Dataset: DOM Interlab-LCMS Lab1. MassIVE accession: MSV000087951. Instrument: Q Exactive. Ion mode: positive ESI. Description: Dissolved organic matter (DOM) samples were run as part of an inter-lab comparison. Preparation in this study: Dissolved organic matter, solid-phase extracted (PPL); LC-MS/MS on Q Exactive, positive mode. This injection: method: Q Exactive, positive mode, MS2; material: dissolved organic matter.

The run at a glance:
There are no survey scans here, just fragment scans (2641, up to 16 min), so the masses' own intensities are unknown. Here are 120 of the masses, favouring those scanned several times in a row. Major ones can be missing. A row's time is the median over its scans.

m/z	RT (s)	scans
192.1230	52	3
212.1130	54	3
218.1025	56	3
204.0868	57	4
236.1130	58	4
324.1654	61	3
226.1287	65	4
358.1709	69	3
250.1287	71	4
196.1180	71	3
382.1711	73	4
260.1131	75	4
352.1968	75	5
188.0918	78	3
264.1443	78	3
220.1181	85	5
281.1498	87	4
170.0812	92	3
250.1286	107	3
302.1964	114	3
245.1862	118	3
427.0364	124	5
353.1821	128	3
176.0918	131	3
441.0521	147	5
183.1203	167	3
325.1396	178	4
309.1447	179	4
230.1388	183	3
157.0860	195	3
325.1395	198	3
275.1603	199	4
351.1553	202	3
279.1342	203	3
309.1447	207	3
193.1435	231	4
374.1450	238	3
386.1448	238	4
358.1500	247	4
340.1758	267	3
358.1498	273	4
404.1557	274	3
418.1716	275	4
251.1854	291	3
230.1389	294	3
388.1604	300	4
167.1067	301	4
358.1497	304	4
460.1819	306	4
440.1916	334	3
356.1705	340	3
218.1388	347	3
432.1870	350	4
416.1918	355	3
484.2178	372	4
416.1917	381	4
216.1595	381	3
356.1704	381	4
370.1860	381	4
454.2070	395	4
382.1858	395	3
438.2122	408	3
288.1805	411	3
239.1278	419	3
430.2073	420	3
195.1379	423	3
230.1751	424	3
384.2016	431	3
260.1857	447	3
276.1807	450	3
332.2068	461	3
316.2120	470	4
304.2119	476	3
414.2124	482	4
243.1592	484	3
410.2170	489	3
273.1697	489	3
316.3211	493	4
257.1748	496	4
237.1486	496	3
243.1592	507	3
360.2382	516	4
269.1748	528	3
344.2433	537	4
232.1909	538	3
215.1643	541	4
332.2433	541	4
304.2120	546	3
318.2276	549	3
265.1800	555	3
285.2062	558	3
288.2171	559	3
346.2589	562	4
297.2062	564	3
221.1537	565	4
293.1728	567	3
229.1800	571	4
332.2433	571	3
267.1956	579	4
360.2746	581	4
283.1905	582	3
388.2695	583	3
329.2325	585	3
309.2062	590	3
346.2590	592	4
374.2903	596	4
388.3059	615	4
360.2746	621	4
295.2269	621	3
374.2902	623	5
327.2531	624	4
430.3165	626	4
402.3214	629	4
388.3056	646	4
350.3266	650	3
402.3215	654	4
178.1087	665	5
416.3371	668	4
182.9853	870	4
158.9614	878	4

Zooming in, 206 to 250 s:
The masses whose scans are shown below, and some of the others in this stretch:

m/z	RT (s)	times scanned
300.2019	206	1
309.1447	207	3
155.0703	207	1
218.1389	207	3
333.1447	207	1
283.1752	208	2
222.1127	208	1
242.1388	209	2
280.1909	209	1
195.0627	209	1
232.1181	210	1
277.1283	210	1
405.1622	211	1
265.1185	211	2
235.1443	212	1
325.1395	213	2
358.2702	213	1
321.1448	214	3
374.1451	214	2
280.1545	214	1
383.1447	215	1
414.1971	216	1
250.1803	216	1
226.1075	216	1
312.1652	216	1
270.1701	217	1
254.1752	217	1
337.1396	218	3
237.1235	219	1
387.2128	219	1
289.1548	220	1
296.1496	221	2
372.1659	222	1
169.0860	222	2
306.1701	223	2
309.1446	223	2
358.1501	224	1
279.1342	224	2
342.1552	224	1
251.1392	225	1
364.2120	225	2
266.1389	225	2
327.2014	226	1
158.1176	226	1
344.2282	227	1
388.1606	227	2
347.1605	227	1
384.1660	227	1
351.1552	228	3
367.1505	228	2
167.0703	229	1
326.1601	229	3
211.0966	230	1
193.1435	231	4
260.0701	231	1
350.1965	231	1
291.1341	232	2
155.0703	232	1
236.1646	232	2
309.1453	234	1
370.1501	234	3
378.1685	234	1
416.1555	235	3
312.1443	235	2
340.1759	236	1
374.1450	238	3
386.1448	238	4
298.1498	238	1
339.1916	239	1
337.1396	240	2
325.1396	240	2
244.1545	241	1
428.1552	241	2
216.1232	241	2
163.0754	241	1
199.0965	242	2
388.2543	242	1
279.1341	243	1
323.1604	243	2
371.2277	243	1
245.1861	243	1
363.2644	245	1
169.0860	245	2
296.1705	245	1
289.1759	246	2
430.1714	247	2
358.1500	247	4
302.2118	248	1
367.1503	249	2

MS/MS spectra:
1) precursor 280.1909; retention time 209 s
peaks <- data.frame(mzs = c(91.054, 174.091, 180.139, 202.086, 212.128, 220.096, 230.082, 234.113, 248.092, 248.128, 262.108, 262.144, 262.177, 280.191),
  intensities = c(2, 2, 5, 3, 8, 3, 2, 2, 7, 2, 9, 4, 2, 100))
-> Ion formula probably C16H26NO3+.

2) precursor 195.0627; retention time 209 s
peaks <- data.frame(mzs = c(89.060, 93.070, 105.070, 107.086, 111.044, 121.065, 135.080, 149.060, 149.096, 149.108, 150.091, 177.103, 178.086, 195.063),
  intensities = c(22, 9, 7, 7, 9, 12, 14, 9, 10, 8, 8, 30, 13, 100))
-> C8H12NaO4+; most likely C8H12O4 as [M+Na]+. No structure assigned.

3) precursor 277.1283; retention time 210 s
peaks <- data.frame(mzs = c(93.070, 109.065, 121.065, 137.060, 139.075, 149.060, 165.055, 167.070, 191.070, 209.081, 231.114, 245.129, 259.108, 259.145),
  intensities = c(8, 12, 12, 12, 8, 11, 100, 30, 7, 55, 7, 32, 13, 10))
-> C12H21O7+; most likely C12H20O7 as [M+H]+. No structure assigned.
Fragment ions: 93.070 = C7H9+; 109.065 = C7H9O+; 121.065 = C8H9O+; 137.060 = C8H9O2+; 139.075 = C8H11O2+; 149.060 = C9H9O2+; 165.055 = C9H9O3+; 167.070 = C9H11O3+; 191.070 = C11H11O3+; 209.081 = C11H13O4+

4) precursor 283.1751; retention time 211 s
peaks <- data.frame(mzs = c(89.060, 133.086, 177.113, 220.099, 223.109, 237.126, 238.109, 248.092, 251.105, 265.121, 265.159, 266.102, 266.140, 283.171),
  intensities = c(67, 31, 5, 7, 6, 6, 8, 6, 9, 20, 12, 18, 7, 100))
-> By mass alone: 133.086 C6H13O3+, 89.060 C4H9O2+. Often a marker: 133.086 (polyethylene glycol unit), 89.060 (polyethylene glycol unit); isomers are possible. No formula scored well. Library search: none.

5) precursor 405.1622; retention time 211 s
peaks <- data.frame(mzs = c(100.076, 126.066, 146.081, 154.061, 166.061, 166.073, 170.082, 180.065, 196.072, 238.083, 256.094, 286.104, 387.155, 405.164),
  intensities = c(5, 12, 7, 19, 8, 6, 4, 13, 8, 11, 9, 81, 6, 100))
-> By mass alone: 170.082 C8H12NO3+, 166.061 C7H8N3O2+, 154.061 C6H8N3O2+, 146.081 C6H12NO3+, 126.066 C5H8N3O+, 100.076 C5H10NO+. Formula candidates: C15H25N4O9+, score 0.28. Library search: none.

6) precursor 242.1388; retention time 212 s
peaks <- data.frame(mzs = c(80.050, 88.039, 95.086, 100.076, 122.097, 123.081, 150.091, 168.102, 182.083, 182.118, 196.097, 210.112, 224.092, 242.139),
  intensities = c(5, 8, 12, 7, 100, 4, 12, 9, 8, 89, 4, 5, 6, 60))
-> [M+H]+ of C12H19NO4; best candidate, uncertain: C=C(C)C1CNC(C(=O)OC)C1CC(=O)OC.
Ranked candidates for C12H19NO4 [M+H]+: C=C(C)C1CNC(C(=O)OC)C1CC(=O)OC: 0.62; not listed: 0.38
Fragment ions: 80.050 = C5H6N+; 88.039 = C3H6NO2+; 95.086 = C7H11+; 100.076 = C5H10NO+; 122.097 = C8H12N+; 123.081 = C8H11O+; 150.091 = C9H12NO+ (loss of C3H8O3); 168.102 = C9H14NO2+ (loss of C3H6O2); 182.118 = C10H16NO2+ (loss of C2H4O2); 196.097 = C10H14NO3+ (loss of C2H6O); 242.139 = precursor

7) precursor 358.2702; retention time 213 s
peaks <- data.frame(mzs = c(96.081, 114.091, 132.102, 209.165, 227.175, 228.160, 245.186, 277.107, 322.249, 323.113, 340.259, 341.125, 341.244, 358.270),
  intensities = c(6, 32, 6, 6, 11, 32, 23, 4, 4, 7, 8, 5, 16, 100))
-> [M+H]+ of C18H35N3O4; best candidate, uncertain: 6-[6-(6-aminohexanoylamino)hexanoylamino]hexanoic acid, NCCCCCC(=O)NCCCCCC(=O)NCCCCCC(=O)O.
Ranked candidates for C18H35N3O4 [M+H]+: 6-[6-(6-aminohexanoylamino)hexanoylamino]hexanoic acid, NCCCCCC(=O)NCCCCCC(=O)NCCCCCC(=O)O: 0.53; not listed: 0.47
Fragment ions: 96.081 = C6H10N+; 114.091 = C6H12NO+; 132.102 = C6H14NO2+; 209.165 = C12H21N2O+; 227.175 = C12H23N2O2+; 228.160 = C12H22NO3+; 245.186 = C12H25N2O3+; 322.249 = C18H32N3O2+ (loss of 2 H2O); 340.259 = C18H34N3O3+ (loss of H2O); 341.244 = C18H33N2O4+ (loss of NH3); 358.270 = precursor

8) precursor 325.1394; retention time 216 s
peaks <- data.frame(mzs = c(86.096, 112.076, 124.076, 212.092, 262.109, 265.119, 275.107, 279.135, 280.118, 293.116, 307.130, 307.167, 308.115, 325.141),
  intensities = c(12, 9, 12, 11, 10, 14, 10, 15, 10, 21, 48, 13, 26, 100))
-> Ion formula probably C15H21N2O6+.
Fragment ions: 86.096 = C5H12N+; 112.076 = C6H10NO+; 124.076 = C7H10NO+; 212.092 = C10H14NO4+; 265.119 = C13H17N2O4+ (loss of C2H4O2); 280.118 = C14H18NO5+ (loss of CH3NO); 307.130 = C15H19N2O5+ (loss of H2O); 325.141 = precursor

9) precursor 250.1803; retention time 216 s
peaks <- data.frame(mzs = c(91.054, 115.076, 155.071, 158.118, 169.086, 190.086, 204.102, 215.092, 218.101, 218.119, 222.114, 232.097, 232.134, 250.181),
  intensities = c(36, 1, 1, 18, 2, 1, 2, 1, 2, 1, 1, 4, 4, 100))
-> Ion formula probably C15H24NO2+. Another ion of the same compound would help confirm this.
Fragment ions: 91.054 = C7H7+; 158.118 = C8H16NO2+ (loss of C7H8); 250.181 = precursor

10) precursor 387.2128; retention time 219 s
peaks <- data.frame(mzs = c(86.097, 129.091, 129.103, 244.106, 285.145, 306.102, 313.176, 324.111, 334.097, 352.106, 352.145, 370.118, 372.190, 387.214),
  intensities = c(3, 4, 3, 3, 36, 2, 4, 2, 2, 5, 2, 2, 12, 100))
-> By mass alone: 129.103 C6H13N2O+, 129.091 C7H13O2+, 86.097 C5H12N+. Formula candidates: C18H31N2O7+, score 0.27. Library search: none.

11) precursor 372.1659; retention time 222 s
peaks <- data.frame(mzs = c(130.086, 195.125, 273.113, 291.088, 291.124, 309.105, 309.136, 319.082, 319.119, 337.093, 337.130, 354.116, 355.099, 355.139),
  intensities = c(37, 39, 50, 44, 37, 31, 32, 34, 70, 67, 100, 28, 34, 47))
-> Composition C17H26NO8+; not identified further.

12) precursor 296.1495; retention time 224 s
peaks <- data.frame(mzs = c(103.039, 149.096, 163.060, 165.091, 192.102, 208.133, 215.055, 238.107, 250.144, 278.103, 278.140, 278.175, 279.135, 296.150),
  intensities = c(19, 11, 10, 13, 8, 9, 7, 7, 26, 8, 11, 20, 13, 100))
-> C15H22NO5+; most likely C15H21NO5 as [M+H]+. No structure assigned.
Fragment ions: 103.039 = C4H7O3+; 149.096 = C10H13O+; 163.060 = C6H11O5+; 165.091 = C10H13O2+; 192.102 = C11H14NO2+; 208.133 = C12H18NO2+ (loss of C3H4O3); 238.107 = C12H16NO4+ (loss of C3H6O); 250.144 = C14H20NO3+ (loss of CH2O2); 278.140 = C15H20NO4+ (loss of H2O); 296.150 = precursor

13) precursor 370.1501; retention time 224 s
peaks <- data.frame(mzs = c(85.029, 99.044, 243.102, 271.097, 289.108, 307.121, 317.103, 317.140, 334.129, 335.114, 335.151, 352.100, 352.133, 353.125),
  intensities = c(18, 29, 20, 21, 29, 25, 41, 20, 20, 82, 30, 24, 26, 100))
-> Losses from the precursor: 2 H2O to 334.129. By mass alone: 99.044 C5H7O2+, 85.029 C4H5O2+. No formula scored well. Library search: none.

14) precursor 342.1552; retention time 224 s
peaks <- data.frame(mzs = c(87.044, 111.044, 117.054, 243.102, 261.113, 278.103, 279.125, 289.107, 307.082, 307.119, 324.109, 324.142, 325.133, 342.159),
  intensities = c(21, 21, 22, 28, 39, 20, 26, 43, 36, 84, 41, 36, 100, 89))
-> Losses from the precursor: H2O + NH3 to 307.119. By mass alone: 117.054 C5H9O3+, 111.044 C6H7O2+, 87.044 C4H7O2+. No formula scored well. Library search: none.

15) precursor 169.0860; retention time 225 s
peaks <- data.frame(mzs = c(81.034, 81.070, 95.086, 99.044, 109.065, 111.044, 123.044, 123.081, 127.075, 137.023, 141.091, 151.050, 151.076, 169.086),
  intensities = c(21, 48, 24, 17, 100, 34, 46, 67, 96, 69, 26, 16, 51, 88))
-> C9H13O3+; most likely C9H12O3 as [M+H]+. No structure assigned.
Ranked candidates for C9H12O3 [M+H]+: 3-methyl-4,7-dioxooct-2-enal, CC(=O)CCC(=O)C(C)=CC=O: 0.06; 3-acetyl-4-methylhex-3-ene-2,5-dione, CC(=O)C(C)=C(C(C)=O)C(C)=O: 0.05; 4-acetylhept-3-ene-2,6-dione, CC(=O)C=C(CC(C)=O)C(C)=O: 0.04; CC(=O)C1=C(C)OC2OCCC12: 0.04; not listed: 0.81
Fragment ions: 81.034 = C5H5O+ (loss of C4H8O2); 81.070 = C6H9+ (loss of C3H4O3); 95.086 = C7H11+ (loss of C2H2O3); 99.044 = C5H7O2+ (loss of C4H6O); 109.065 = C7H9O+ (loss of C2H4O2); 111.044 = C6H7O2+ (loss of C3H6O); 123.044 = C7H7O2+ (loss of C2H6O); 123.081 = C8H11O+ (loss of CH2O2); 127.075 = C7H11O2+ (loss of C2H2O); 141.091 = C8H13O2+ (loss of CO); 151.076 = C9H11O2+ (loss of H2O); 169.086 = precursor

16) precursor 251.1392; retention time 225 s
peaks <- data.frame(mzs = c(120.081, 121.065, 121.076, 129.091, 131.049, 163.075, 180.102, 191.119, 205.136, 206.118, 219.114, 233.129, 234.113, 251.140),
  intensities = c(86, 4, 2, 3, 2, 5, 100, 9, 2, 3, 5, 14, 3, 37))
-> Tentatively COC(=O)C(Cc1ccccc1)NC(=O)C(C)N or a related isomer (C13H18N2O3, [M+H]+). Class: Carboxylic acids and derivatives.
Fragment ions: 120.081 = C8H10N+; 163.075 = C10H11O2+ (loss of C3H8N2O); 180.102 = C10H14NO2+ (loss of C3H5NO); 191.119 = C11H15N2O+ (loss of C2H4O2); 219.114 = C12H15N2O2+ (loss of CH4O); 233.129 = C13H17N2O2+ (loss of H2O); 251.140 = precursor

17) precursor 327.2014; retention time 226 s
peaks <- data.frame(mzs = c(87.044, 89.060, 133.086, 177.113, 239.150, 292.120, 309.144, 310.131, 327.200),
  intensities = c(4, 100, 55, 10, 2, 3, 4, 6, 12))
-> Tentatively heptaethylene glycol, OCCOCCOCCOCCOCCOCCOCCO or a related isomer (C14H30O8, [M+H]+).
Ranked candidates for C14H30O8 [M+H]+: heptaethylene glycol, OCCOCCOCCOCCOCCOCCOCCO: 0.14; not listed: 0.86
Fragment ions: 89.060 = C4H9O2+; 133.086 = C6H13O3+; 177.113 = C8H17O4+; 327.200 = precursor

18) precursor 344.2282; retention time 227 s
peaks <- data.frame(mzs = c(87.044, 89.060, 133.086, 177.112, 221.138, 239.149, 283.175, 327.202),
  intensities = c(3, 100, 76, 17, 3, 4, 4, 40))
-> Comes out with scan 17, and the two masses fit one molecule, C14H30O8, as [M+H]+ there and [M+NH4]+ here. heptaethylene glycol, OCCOCCOCCOCCOCCOCCOCCO; C14H30O8, [M+NH4]+. No standard was run. Class: Organooxygen compounds.
Ranked candidates for C14H30O8 [M+NH4]+: heptaethylene glycol, OCCOCCOCCOCCOCCOCCOCCO: 0.96; not listed: 0.04
Fragment ions: 89.060 = C4H9O2+ from *CCOCCO; 133.086 = C6H13O3+ from *CCOCCOCCO; 177.112 = C8H17O4+ from *CCOCCOCCOCCO; 327.202 = C14H31O8+ (loss of NH3)

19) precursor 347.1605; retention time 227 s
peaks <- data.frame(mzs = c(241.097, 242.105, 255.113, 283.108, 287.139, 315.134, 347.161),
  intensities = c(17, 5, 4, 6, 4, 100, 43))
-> Tentatively COc1cc(-c2nc3c(n2O)C(=O)CC(C)(C)C3)cc(OC)c1OC or a related isomer (C18H22N2O5, [M+H]+).
Fragment ions: 241.097 = C14H13N2O2+; 283.108 = C16H15N2O3+; 315.134 = C17H19N2O4+ (loss of CH4O); 347.161 = precursor

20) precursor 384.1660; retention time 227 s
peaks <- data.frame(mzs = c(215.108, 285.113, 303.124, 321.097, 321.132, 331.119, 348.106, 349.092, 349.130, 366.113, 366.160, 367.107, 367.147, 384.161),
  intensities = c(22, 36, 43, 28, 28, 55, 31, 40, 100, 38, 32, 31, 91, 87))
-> Losses from the precursor: H2O + NH3 to 349.130. No formula scored well. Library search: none.

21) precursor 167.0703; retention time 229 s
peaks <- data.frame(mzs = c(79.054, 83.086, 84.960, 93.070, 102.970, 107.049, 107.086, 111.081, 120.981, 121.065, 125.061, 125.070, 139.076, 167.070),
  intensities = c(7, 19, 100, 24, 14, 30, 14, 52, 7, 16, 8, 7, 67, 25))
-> Composition C9H11O3+; not identified further.
Fragment ions: 79.054 = C6H7+ (loss of C3H4O3); 83.086 = C6H11+ (loss of C3O3); 93.070 = C7H9+ (loss of C2H2O3); 107.049 = C7H7O+ (loss of C2H4O2); 111.081 = C7H11O+ (loss of C2O2); 121.065 = C8H9O+ (loss of CH2O2); 125.061 = C7H9O2+ (loss of C2H2O); 139.076 = C8H11O2+ (loss of CO); 167.070 = precursor

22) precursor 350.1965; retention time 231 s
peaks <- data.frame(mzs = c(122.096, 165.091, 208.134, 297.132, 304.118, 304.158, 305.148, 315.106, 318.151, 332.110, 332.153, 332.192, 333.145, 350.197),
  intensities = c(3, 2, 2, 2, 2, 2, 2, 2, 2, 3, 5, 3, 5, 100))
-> By mass alone: 122.096 C8H12N+. No formula scored well. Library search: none.

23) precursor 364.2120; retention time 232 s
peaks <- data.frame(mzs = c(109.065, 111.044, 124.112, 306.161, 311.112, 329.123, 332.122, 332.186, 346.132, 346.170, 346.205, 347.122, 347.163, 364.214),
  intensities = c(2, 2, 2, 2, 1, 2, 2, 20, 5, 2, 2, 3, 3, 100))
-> Ion formula probably C20H30NO5+.
Fragment ions: 109.065 = C7H9O+; 111.044 = C6H7O2+; 124.112 = C8H14N+; 332.186 = C19H26NO4+ (loss of CH4O); 364.214 = precursor

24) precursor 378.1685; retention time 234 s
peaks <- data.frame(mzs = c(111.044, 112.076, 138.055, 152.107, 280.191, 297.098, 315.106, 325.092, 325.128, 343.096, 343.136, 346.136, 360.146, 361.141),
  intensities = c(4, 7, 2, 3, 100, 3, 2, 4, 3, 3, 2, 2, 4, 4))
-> Losses from the precursor: H3PO4 to 280.191. By mass alone: 112.076 C6H10NO+. No formula scored well. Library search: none.

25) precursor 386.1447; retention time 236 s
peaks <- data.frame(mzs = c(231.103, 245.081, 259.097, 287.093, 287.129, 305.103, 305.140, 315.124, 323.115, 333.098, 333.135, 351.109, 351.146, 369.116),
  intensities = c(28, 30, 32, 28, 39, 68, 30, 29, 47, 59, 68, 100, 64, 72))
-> Composition C17H24NO9+; not identified further.

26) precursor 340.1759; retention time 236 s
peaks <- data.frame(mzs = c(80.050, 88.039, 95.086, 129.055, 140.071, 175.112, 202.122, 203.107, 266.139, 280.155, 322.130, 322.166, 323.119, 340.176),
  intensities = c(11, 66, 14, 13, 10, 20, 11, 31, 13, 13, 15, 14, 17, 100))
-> Ion formula probably C17H26NO6+.
Fragment ions: 80.050 = C5H6N+; 88.039 = C3H6NO2+; 95.086 = C7H11+; 129.055 = C6H9O3+; 140.071 = C7H10NO2+; 175.112 = C12H15O+; 202.122 = C13H16NO+; 203.107 = C13H15O2+; 266.139 = C14H20NO4+ (loss of C3H6O2); 280.155 = C15H22NO4+ (loss of C2H4O2); 322.166 = C17H24NO5+ (loss of H2O); 340.176 = precursor

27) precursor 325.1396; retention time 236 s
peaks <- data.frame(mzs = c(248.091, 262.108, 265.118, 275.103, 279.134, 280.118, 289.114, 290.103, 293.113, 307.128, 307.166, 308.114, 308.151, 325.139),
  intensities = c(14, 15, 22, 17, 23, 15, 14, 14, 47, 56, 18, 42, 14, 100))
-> C15H21N2O6+; most likely C15H20N2O6 as [M+H]+. No structure assigned. A better scan would help confirm this.
Fragment ions: 248.091 = C13H14NO4+ (loss of C2H7NO2); 262.108 = C14H16NO4+ (loss of CH5NO2); 265.118 = C13H17N2O4+ (loss of C2H4O2); 275.103 = C14H15N2O4+; 279.134 = C14H19N2O4+ (loss of CH2O2); 280.118 = C14H18NO5+ (loss of CH3NO); 290.103 = C15H16NO5+ (loss of H2O + NH3); 293.113 = C14H17N2O5+ (loss of CH4O); 307.128 = C15H19N2O5+ (loss of H2O); 308.114 = C15H18NO6+ (loss of NH3); 325.139 = precursor

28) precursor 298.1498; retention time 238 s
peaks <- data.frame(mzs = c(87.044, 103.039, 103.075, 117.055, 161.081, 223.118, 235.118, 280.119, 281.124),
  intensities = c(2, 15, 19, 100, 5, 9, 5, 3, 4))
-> [M+NH4]+ of C11H20O8; best candidate, uncertain: COC(=O)COCCOCCOCCOCC(=O)O. Class: Carboxylic acids and derivatives.
Ranked candidates for C11H20O8 [M+NH4]+: COC(=O)COCCOCCOCCOCC(=O)O: 0.57; not listed: 0.43
Fragment ions: 103.039 = C4H7O3+; 103.075 = C5H11O2+; 117.055 = C5H9O3+; 161.081 = C7H13O4+; 223.118 = C9H19O6+ (loss of C2H5NO2); 235.118 = C10H19O6+ (loss of CH5NO2)

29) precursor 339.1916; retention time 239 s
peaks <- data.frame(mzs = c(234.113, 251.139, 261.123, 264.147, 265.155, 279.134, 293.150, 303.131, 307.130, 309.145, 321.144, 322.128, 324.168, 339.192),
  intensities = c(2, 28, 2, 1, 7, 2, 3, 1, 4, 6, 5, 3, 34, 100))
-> Ion formula probably C17H27N2O5+. A better scan would help confirm this.
Fragment ions: 234.113 = C13H16NO3+; 251.139 = C13H19N2O3+ (loss of C4H8O2); 261.123 = C14H17N2O3+; 265.155 = C14H21N2O3+ (loss of C3H6O2); 279.134 = C14H19N2O4+ (loss of C3H8O); 293.150 = C15H21N2O4+ (loss of C2H6O); 309.145 = C15H21N2O5+ (loss of C2H6); 324.168 = C16H24N2O5+•; 339.192 = precursor

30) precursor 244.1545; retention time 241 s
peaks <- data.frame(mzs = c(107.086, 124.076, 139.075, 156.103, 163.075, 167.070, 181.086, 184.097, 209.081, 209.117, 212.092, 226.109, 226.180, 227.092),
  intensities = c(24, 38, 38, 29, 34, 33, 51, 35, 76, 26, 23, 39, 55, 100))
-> Ion formula probably C12H22NO4+. The call may need more than this one scan.
Fragment ions: 107.086 = C8H11+; 124.076 = C7H10NO+; 139.075 = C8H11O2+; 156.103 = C8H14NO2+ (loss of C4H8O2); 163.075 = C10H11O2+; 167.070 = C9H11O3+; 181.086 = C10H13O3+; 184.097 = C9H14NO3+ (loss of C3H8O); 209.117 = C12H17O3+ (loss of H2O + NH3)

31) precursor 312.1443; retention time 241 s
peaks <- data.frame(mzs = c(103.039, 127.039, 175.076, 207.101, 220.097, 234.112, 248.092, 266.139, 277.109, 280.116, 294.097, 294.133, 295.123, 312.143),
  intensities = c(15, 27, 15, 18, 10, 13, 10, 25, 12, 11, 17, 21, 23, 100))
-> C15H22NO6+; most likely C15H21NO6 as [M+H]+. No structure assigned.
Ranked candidates for C15H21NO6 [M+H]+: Domoic acid, CC(=CC=CC(C)C(=O)O)C1CNC(C(=O)O)C1CC(=O)O: 0.16; not listed: 0.84
Fragment ions: 103.039 = C4H7O3+; 127.039 = C6H7O3+; 175.076 = C11H11O2+; 207.101 = C12H15O3+; 220.097 = C12H14NO3+ (loss of C3H8O3); 234.112 = C13H16NO3+ (loss of C2H6O3); 248.092 = C13H14NO4+; 266.139 = C14H20NO4+ (loss of CH2O2); 312.143 = precursor

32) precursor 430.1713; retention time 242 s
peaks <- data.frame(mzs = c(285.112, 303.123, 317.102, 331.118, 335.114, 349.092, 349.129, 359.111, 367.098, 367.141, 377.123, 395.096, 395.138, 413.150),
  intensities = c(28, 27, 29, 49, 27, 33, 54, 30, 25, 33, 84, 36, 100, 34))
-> C19H28NO10+; most likely C19H24O10 as [M+NH4]+. No structure assigned.
Fragment ions: 285.112 = C17H17O4+; 303.123 = C17H19O5+; 317.102 = C17H17O6+; 331.118 = C18H19O6+; 335.114 = C17H19O7+; 349.092 = C17H17O8+; 349.129 = C18H21O7+; 377.123 = C19H21O8+ (loss of 2 H2O + NH3)

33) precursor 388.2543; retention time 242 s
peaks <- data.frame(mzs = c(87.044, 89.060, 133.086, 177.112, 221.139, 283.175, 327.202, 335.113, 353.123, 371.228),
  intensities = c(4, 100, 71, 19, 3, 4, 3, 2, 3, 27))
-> Octaethylene glycol, OCCOCCOCCOCCOCCOCCOCCOCCO; C16H34O9, [M+NH4]+. No standard was run. Class: Organooxygen compounds.
Ranked candidates for C16H34O9 [M+NH4]+: Octaethylene glycol, OCCOCCOCCOCCOCCOCCOCCOCCO: 0.91; not listed: 0.09
Fragment ions: 89.060 = C4H9O2+ from *CCOCCO; 133.086 = C6H13O3+ from *CCOCCOCCO; 177.112 = C8H17O4+ from *CCOCCOCCOCCO; 371.228 = C16H35O9+ (loss of NH3)

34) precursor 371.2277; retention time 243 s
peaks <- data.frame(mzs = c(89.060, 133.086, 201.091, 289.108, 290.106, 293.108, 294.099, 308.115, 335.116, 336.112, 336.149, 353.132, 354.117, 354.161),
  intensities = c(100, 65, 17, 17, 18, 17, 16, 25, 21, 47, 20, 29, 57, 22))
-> Elutes with scan 33, and together they fit one molecule, C16H34O9, as [M+NH4]+ there and [M+H]+ here. Going by this scan only: By mass alone: 133.086 C6H13O3+, 89.060 C4H9O2+. Often a marker: 133.086 (polyethylene glycol unit), 89.060 (polyethylene glycol unit); isomers are possible. No formula scored well. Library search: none.

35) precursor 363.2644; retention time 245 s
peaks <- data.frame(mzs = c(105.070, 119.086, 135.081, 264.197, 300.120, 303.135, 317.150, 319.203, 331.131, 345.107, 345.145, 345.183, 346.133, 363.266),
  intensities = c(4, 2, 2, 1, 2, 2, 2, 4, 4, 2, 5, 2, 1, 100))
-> By mass alone: 135.081 C9H11O+, 119.086 C9H11+, 105.070 C8H9+. No formula scored well. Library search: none.

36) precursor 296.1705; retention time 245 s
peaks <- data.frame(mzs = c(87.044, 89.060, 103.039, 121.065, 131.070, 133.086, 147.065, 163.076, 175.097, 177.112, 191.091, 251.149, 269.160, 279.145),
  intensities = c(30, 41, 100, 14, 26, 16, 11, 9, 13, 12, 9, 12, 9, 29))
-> [M+NH4]+ of C12H22O7; best candidate, uncertain: 1,4,7,10,13,16-hexaoxacyclooctadecan-2-one, O=C1COCCOCCOCCOCCOCCO1.
Ranked candidates for C12H22O7 [M+NH4]+: 1,4,7,10,13,16-hexaoxacyclooctadecan-2-one, O=C1COCCOCCOCCOCCOCCO1: 0.64; not listed: 0.36
Fragment ions: 87.044 = C4H7O2+; 89.060 = C4H9O2+; 103.039 = C4H7O3+; 121.065 = C8H9O+; 131.070 = C6H11O3+; 133.086 = C6H13O3+; 147.065 = C6H11O4+; 163.076 = C10H11O2+; 175.097 = C8H15O4+; 177.112 = C8H17O4+; 191.091 = C8H15O5+; 251.149 = C11H23O6+ (loss of CH3NO); 269.160 = C11H25O7+ (loss of HCN); 279.145 = C12H23O7+ (loss of NH3)

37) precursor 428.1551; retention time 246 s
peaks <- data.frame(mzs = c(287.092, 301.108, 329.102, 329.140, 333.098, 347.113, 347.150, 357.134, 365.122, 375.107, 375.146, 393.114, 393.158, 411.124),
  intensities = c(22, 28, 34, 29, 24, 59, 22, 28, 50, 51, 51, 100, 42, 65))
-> C19H26NO10+; most likely C19H22O10 as [M+NH4]+. No structure assigned.
Fragment ions: 287.092 = C16H15O5+; 301.108 = C17H17O5+; 329.102 = C18H17O6+; 333.098 = C17H17O7+; 347.113 = C18H19O7+; 365.122 = C18H21O8+ (loss of CH5NO2); 375.107 = C19H19O8+ (loss of 2 H2O + NH3)

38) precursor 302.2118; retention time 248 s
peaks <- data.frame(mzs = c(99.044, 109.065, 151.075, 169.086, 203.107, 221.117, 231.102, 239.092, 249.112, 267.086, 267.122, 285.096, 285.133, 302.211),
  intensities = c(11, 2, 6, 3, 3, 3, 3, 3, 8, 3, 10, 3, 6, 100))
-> By mass alone: 109.065 C7H9O+, 99.044 C5H7O2+. No formula scored well. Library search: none.

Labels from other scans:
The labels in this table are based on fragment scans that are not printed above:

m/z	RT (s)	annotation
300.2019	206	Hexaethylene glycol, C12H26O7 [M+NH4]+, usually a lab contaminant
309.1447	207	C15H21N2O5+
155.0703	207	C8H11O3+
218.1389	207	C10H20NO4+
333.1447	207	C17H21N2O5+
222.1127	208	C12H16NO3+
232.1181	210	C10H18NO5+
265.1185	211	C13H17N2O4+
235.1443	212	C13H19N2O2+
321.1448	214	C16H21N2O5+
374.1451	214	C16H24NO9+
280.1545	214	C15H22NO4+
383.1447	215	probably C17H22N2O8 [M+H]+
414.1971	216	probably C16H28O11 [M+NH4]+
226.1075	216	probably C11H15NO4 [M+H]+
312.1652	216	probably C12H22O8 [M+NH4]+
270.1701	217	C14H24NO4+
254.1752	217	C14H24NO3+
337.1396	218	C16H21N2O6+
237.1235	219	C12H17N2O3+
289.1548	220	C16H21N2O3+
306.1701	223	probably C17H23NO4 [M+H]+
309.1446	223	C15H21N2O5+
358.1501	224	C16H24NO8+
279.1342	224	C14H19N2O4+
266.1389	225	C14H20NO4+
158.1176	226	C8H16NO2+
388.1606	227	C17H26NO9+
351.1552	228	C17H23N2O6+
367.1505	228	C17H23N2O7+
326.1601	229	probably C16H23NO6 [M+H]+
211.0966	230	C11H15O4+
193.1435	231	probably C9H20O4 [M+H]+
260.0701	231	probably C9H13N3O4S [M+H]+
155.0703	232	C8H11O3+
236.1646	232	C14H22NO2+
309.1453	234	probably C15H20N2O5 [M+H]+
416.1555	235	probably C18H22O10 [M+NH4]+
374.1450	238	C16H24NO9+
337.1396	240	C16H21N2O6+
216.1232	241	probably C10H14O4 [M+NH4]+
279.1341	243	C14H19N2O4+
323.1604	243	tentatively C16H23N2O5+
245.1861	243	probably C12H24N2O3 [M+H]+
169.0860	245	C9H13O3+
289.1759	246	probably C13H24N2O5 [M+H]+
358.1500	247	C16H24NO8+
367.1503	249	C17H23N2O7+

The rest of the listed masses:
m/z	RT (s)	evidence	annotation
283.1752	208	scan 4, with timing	probably [M+H]+ of the molecule that gives 300.2019 (Hexaethylene glycol), usually a lab contaminant
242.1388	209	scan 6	tentatively C=C(C)C1CNC(C(=O)OC)C1CC(=O)OC, C12H19NO4 [M+H]+
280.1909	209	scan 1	tentatively C16H26NO3+
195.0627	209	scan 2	probably C8H12O4 [M+Na]+
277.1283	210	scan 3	probably C12H20O7 [M+H]+
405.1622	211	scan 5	not assigned
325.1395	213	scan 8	tentatively C15H21N2O6+
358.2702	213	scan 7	tentatively 6-[6-(6-aminohexanoylamino)hexanoylamino]hexanoic acid, C18H35N3O4 [M+H]+, usually a lab contaminant
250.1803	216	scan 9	tentatively C15H24NO2+
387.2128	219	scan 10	not assigned
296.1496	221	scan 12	probably C15H21NO5 [M+H]+
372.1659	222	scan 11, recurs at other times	probably C17H26NO8+ (perhaps background, or a peak's tail)
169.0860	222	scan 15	probably C9H12O3 [M+H]+
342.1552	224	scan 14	not assigned
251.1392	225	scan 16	tentatively COC(=O)C(Cc1ccccc1)NC(=O)C(C)N or an isomer, C13H18N2O3 [M+H]+
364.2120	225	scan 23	tentatively C20H30NO5+
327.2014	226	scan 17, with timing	probably [M+H]+ of the molecule that gives 344.2282 (heptaethylene glycol), usually a lab contaminant
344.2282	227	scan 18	heptaethylene glycol, C14H30O8 [M+NH4]+, usually a lab contaminant
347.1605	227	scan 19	tentatively COc1cc(-c2nc3c(n2O)C(=O)CC(C)(C)C3)cc(OC)c1OC or an isomer, C18H22N2O5 [M+H]+
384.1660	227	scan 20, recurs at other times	not assigned (perhaps background, or a peak's tail)
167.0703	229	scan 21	C9H11O3+
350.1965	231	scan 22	not assigned
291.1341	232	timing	probably [M+H-H2O]+ of the molecule that gives 309.1453 (C15H20N2O5)
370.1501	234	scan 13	not assigned
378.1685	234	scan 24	not assigned
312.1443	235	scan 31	probably C15H21NO6 [M+H]+
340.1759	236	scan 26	tentatively C17H26NO6+
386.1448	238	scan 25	probably C17H24NO9+
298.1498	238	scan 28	tentatively COC(=O)COCCOCCOCCOCC(=O)O, C11H20O8 [M+NH4]+, usually a lab contaminant
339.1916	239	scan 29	tentatively C17H27N2O5+
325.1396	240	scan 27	probably C15H20N2O6 [M+H]+
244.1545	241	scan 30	tentatively C12H22NO4+
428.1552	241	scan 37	probably C19H22O10 [M+NH4]+
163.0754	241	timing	probably [M+H-2H2O]+ of the molecule that gives 216.1232 (C10H14O4)
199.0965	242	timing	probably [M+H]+ of the molecule that gives 216.1232 (C10H14O4)
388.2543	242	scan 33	Octaethylene glycol, C16H34O9 [M+NH4]+, usually a lab contaminant
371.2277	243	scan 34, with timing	probably [M+H]+ of the molecule that gives 388.2543 (Octaethylene glycol), usually a lab contaminant
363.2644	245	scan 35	not assigned
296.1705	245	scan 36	tentatively 1,4,7,10,13,16-hexaoxacyclooctadecan-2-one, C12H22O7 [M+NH4]+, usually a lab contaminant
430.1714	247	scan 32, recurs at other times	probably C19H24O10 [M+NH4]+ (perhaps background, or a peak's tail)
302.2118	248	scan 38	not assigned

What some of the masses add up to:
- At 206 s, 2 masses probably come from one molecule, Hexaethylene glycol (C12H26O7), usually a lab contaminant: 300.2019 [M+NH4]+ and 283.1752 [M+H]+.
- At 227 s, 2 masses probably come from one molecule, heptaethylene glycol (C14H30O8), usually a lab contaminant: 344.2282 [M+NH4]+ and 327.2014 [M+H]+.
- At 234 s, 2 masses probably come from one molecule, C15H20N2O5: 309.1453 [M+H]+ and 291.1341 [M+H-H2O]+.
- At 241 s, 3 masses probably come from one molecule, C10H14O4: 216.1232 [M+NH4]+, 199.0965 [M+H]+ and 163.0754 [M+H-2H2O]+.
- At 242 s, 2 masses probably come from one molecule, Octaethylene glycol (C16H34O9), usually a lab contaminant: 388.2543 [M+NH4]+ and 371.2277 [M+H]+.